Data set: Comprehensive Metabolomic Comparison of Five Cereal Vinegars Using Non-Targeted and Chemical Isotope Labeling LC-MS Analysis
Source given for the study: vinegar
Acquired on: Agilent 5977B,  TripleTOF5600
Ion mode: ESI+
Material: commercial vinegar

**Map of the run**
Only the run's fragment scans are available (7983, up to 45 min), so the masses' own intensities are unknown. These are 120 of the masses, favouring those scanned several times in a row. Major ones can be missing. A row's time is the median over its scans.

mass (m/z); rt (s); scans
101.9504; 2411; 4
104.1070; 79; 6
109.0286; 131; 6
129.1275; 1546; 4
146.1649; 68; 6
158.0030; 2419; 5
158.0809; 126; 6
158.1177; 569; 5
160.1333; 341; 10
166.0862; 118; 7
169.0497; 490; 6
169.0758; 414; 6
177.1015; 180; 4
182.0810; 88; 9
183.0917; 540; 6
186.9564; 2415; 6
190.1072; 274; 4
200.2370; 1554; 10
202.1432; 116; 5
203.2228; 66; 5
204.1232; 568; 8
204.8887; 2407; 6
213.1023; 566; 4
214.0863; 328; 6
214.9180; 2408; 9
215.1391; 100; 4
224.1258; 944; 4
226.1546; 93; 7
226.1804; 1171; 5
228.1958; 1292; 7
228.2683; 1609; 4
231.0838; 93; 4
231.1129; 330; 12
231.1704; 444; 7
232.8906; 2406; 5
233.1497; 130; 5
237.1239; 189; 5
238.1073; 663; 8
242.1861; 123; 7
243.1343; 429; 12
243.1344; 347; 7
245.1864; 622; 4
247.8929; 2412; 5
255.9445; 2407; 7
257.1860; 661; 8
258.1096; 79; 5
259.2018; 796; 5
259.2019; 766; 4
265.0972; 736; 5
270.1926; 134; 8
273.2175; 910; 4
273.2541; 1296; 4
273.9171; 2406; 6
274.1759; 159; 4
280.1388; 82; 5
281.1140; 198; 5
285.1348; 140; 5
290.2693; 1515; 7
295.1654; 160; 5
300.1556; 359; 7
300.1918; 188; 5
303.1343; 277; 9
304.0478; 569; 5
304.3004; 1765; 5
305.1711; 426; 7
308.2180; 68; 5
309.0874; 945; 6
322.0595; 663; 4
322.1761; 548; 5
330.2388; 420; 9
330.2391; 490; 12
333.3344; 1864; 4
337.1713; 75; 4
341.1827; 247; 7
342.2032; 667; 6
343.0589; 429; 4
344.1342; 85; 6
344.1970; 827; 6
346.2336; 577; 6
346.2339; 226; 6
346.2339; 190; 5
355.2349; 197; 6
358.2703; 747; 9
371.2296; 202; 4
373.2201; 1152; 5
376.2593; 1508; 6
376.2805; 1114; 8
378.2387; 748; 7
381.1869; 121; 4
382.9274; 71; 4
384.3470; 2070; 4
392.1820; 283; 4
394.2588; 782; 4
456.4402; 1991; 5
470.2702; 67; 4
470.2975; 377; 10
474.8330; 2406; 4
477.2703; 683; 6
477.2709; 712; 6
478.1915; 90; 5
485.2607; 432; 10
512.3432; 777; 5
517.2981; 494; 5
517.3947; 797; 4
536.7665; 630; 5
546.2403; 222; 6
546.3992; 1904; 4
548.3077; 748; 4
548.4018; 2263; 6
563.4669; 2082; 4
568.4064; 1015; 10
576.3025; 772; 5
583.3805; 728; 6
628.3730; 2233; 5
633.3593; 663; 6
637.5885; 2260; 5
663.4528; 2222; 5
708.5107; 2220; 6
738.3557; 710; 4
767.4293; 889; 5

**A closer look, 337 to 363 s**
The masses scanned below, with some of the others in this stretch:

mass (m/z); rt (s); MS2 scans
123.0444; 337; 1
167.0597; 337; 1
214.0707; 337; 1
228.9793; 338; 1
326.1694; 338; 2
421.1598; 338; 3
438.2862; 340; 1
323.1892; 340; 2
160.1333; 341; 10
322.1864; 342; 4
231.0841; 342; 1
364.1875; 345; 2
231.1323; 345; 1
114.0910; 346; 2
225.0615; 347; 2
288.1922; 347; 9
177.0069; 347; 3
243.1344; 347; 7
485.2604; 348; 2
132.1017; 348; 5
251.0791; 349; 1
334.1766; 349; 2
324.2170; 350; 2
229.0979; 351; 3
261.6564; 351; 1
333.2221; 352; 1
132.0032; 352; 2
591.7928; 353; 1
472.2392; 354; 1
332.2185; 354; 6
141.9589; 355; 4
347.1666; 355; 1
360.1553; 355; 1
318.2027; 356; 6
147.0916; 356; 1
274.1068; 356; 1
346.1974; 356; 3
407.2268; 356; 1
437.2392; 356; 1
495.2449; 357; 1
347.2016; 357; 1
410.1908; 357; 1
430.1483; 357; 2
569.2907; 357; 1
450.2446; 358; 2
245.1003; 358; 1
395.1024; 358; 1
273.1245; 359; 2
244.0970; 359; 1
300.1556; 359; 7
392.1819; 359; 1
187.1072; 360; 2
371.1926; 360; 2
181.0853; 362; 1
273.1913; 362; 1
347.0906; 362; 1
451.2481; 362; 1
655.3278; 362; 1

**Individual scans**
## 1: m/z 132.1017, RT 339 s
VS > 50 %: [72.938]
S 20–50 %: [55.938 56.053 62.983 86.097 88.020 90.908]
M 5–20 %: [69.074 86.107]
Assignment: Likely formula C6H13NO2 ([M+H]+, ion C6H14NO2+). Some main peaks are unassigned, so the spectrum may be mixed.

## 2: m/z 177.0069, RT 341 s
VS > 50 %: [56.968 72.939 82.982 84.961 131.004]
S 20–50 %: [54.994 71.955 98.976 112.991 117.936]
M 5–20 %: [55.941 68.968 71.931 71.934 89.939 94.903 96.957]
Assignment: Reads as inorganic or metal-containing ion.

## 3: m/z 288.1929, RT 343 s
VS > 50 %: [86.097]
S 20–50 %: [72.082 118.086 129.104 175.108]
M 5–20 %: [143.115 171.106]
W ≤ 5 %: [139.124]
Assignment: Likely formula C13H25N3O4 ([M+H]+, ion C13H26N3O4+). Class: Polypeptides.
Ranked candidates for C13H25N3O4 [M+H]+:
  53% Ile-Gly-Val, CCC(C)C(N)C(=O)NCC(=O)NC(C(=O)O)C(C)C
  6% Leu-Gly-Val, CC(C)CC(N)C(=O)NCC(=O)NC(C(=O)O)C(C)C
  41% not listed

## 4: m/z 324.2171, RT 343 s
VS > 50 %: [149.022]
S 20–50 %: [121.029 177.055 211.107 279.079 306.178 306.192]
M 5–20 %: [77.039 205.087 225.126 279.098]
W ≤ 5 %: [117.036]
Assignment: The ion is C18H30NO4+.

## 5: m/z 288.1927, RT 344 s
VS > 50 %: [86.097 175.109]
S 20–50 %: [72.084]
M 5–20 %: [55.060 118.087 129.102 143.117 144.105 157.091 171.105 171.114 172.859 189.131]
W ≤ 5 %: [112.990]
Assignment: Likely formula C13H25N3O4 ([M+H]+, ion C13H26N3O4+). Class: Polypeptides.
Ranked candidates for C13H25N3O4 [M+H]+:
  53% Ile-Gly-Val, CCC(C)C(N)C(=O)NCC(=O)NC(C(=O)O)C(C)C
  6% Leu-Gly-Val, CC(C)CC(N)C(=O)NCC(=O)NC(C(=O)O)C(C)C
  41% not listed

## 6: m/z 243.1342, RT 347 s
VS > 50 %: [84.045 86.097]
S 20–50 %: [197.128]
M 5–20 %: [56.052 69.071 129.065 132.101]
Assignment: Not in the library, but it fragments like Pyroglutamylvaline (CC(C)C(NC(=O)C1CCC(=O)N1)C(=O)O) offset by +14.0157 = +CH2. Ion C11H19N2O4+, neutral C11H18N2O4. Suggests one more CH2 (methylated form or homolog). Treat the relationship as a lead only.

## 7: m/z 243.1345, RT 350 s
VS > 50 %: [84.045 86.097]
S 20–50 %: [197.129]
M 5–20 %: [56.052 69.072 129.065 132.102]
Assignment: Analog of Pyroglutamylvaline (CC(C)C(NC(=O)C1CCC(=O)N1)C(=O)O); mass difference +14.0157, +CH2. Formula C11H18N2O4, [M+H]+. Most simply one more CH2 (methylated form or homolog), position undetermined. The formula is firmer than the structure.

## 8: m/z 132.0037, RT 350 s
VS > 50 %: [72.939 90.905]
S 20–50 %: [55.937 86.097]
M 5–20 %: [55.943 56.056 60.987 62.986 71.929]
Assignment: Reads as inorganic or metal-containing ion.

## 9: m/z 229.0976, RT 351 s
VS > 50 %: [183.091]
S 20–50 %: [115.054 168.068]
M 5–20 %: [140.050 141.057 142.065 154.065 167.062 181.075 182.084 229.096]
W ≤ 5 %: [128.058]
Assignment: Likely formula C13H12N2O2 ([M+H]+, ion C13H13N2O2+).
Ranked candidates for C13H12N2O2 [M+H]+:
  36% CC1=NC(C(=O)O)Cc2c1[nH]c1ccccc21
  4% CC1=NCC(C(=O)O)c2c1[nH]c1ccccc21
  60% not listed

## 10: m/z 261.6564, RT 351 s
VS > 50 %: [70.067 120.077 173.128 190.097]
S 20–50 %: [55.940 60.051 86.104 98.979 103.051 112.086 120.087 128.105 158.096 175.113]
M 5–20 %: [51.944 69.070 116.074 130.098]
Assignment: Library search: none. No confident formula.

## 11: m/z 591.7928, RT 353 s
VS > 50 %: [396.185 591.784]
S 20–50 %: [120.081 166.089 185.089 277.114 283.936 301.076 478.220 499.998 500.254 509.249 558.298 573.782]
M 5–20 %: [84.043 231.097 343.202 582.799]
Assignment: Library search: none. No confident formula. Neutral losses: H2O to 573.782. By mass alone: 120.081 C8H10N+. Often a marker: 120.081 (phenylalanine immonium); isomers are possible.

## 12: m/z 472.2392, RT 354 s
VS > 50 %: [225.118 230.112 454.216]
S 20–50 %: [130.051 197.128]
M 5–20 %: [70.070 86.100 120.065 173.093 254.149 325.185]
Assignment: Ion formula probably C20H34N5O8+. This spectrum alone may not be enough to confirm it.

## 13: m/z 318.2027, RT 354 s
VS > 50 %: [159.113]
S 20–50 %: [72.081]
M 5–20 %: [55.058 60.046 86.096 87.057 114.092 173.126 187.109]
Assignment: Assigned ions: 187.109 C8H15N2O3+, 159.113 C7H15N2O2+, 72.081 C4H10N+. Likely formula C14H27N3O5 ([M+H]+, ion C14H28N3O5+). Class: Carboxylic acids and derivatives.
Ranked candidates for C14H27N3O5 [M+H]+:
  13% Ser-Val-Leu, CC(C)CC(NC(=O)C(NC(=O)C(N)CO)C(C)C)C(=O)O
  12% Ser-Val-Ile, CCC(C)C(NC(=O)C(NC(=O)C(N)CO)C(C)C)C(=O)O
  75% not listed

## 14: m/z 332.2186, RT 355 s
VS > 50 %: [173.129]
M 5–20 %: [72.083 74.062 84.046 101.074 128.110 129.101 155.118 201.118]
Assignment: Likely formula C15H29N3O5 ([M+H]+, ion C15H30N3O5+). This scan alone may not settle the call.
Ranked candidates for C15H29N3O5 [M+H]+:
  18% Thr-Val-Leu, CC(C)CC(NC(=O)C(NC(=O)C(N)C(C)O)C(C)C)C(=O)O
  13% Thr-Val-Ile, CCC(C)C(NC(=O)C(NC(=O)C(N)C(C)O)C(C)C)C(=O)O
  69% not listed

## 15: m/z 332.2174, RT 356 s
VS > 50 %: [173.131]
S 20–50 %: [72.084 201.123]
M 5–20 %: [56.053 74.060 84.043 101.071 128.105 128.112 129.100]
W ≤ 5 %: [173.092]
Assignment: The ion is C15H30N3O5+. This scan alone may not settle the call.

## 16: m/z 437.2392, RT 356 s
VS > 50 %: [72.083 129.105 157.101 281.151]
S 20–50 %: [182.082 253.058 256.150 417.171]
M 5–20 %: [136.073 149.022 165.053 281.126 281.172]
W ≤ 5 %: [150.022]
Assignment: Assigned product ions: 281.151 C14H21N2O4+, 281.126 C12H17N4O4+, 256.150 C8H22N3O6+, 253.058 C9H9N4O5+, 182.082 C9H12NO3+, 157.101 C12H13+. Likely formula C21H32N4O6 ([M+H]+, ion C21H33N4O6+).
Ranked candidates for C21H32N4O6 [M+H]+:
  9% CC(C)C(NC(=O)CN)C(=O)NC(C(=O)NC(Cc1ccc(O)cc1)C(=O)O)C(C)C (in silico)
  5% CC(C)C(N)C(=O)NCC(=O)NC(C(=O)NC(Cc1ccc(O)cc1)C(=O)O)C(C)C (in silico)
  86% not listed

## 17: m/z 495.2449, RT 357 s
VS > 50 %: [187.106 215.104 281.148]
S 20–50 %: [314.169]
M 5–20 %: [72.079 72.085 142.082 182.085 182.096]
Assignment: Likely formula C23H34N4O8 ([M+H]+, ion C23H35N4O8+). Class: Polypeptides.
Ranked candidates for C23H34N4O8 [M+H]+:
  13% CC(C)C(NC(=O)C(N)CC(=O)O)C(=O)NC(C(=O)NC(Cc1ccc(O)cc1)C(=O)O)C(C)C (in silico)
  4% CCCC(NC(=O)C(N)CC(=O)O)C(=O)NC(C(=O)NC(Cc1ccc(O)cc1)C(=O)O)C(C)C
  83% not listed

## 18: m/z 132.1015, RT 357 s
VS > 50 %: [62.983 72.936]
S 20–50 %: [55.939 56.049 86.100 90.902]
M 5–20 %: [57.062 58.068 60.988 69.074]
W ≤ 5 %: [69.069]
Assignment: The ion is C6H14NO2+. May be an in-source fragment. Some main peaks are unassigned, so the spectrum may be mixed.

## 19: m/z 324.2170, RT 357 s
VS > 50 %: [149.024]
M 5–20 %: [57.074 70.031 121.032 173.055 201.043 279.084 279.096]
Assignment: The ion is C18H30NO4+. Class: Benzene and substituted derivatives.

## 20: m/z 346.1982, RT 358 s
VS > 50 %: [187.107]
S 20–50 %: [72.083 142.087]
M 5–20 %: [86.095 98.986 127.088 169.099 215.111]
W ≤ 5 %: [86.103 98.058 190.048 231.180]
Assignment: The ion is C18H29NNaO4+. This ion alone may not settle the call. Some main peaks are unassigned, so the spectrum may be mixed.

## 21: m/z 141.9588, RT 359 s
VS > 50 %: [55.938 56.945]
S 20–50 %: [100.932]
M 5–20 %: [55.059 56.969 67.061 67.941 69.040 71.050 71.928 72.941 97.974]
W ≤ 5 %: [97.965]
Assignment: Reads as inorganic or metal-containing ion.

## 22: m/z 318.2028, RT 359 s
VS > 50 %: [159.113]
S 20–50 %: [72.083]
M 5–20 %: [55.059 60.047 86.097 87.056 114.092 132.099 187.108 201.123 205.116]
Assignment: Fragment formulas: 159.113 C7H15N2O2+, 86.097 C5H12N+. Likely formula C14H27N3O5 ([M+H]+, ion C14H28N3O5+). Class: Carboxylic acids and derivatives.
Ranked candidates for C14H27N3O5 [M+H]+:
  13% Ser-Val-Leu, CC(C)CC(NC(=O)C(NC(=O)C(N)CO)C(C)C)C(=O)O
  12% Ser-Val-Ile, CCC(C)C(NC(=O)C(NC(=O)C(N)CO)C(C)C)C(=O)O
  75% not listed

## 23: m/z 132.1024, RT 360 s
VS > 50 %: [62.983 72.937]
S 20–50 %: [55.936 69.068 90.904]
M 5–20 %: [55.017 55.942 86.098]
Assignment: The ion is C6H14NO2+. Some main peaks are unassigned, so the spectrum may be mixed.

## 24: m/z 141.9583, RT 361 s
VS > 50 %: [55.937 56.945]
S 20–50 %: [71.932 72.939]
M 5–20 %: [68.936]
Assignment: Reads as inorganic or metal-containing ion.

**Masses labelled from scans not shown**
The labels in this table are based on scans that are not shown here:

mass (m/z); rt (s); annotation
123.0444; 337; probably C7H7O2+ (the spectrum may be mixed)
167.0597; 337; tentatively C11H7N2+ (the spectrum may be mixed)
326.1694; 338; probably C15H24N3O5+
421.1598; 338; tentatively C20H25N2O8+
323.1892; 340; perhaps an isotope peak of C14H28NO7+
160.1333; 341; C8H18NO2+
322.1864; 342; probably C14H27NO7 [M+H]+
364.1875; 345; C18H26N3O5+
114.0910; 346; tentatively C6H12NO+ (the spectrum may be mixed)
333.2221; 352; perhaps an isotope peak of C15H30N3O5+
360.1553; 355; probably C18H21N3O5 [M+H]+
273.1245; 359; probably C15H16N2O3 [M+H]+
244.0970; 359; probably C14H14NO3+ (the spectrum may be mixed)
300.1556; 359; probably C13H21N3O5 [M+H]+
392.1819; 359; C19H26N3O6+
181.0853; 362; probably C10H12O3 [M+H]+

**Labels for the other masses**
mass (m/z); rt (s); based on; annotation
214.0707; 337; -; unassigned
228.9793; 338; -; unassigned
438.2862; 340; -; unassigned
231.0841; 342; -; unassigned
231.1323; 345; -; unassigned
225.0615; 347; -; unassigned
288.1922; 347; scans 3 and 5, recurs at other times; probably C13H25N3O4 [M+H]+ (perhaps background, or a peak's tail)
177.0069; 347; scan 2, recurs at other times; probably an inorganic or metal-containing ion (perhaps background, or a peak's tail)
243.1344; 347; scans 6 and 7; probably C11H18N2O4 [M+H]+
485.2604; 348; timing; probably [2M+H]+ of the molecule that gives 243.1344 (C11H18N2O4)
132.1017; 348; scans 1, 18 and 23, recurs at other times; probably C6H13NO2 [M+H]+ (the spectrum may be mixed) (perhaps background, or a peak's tail)
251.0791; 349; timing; probably [M+Na]+ of the molecule that gives 229.0979 (C13H12N2O2)
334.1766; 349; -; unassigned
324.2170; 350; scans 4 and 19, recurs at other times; probably C18H30NO4+ (perhaps background, or a peak's tail)
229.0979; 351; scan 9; probably C13H12N2O2 [M+H]+
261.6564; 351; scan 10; unassigned
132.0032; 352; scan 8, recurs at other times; probably an inorganic or metal-containing ion (perhaps background, or a peak's tail)
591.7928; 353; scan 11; unassigned
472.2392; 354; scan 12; tentatively C20H34N5O8+
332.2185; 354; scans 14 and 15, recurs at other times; probably C15H29N3O5 [M+H]+ (perhaps background, or a peak's tail)
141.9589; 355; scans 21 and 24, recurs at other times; probably an inorganic or metal-containing ion (perhaps background, or a peak's tail)
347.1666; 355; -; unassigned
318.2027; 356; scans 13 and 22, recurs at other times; probably C14H27N3O5 [M+H]+ (perhaps background, or a peak's tail)
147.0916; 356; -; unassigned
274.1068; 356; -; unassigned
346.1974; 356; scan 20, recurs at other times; probably C18H29NNaO4+ (the spectrum may be mixed) (perhaps background, or a peak's tail)
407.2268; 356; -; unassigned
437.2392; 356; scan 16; probably C21H32N4O6 [M+H]+
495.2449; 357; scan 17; probably C23H34N4O8 [M+H]+
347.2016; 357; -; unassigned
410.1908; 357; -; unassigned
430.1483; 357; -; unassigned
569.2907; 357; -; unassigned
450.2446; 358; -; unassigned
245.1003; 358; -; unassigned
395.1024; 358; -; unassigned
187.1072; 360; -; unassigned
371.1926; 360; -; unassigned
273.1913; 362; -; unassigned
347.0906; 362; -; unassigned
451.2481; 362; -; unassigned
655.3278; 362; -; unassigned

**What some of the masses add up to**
- At 347 s, 2 masses probably come from one molecule, C11H18N2O4: 243.1344 [M+H]+ and 485.2604 [2M+H]+.
- At 351 s, 2 masses probably come from one molecule, C13H12N2O2: 229.0979 [M+H]+ and 251.0791 [M+Na]+.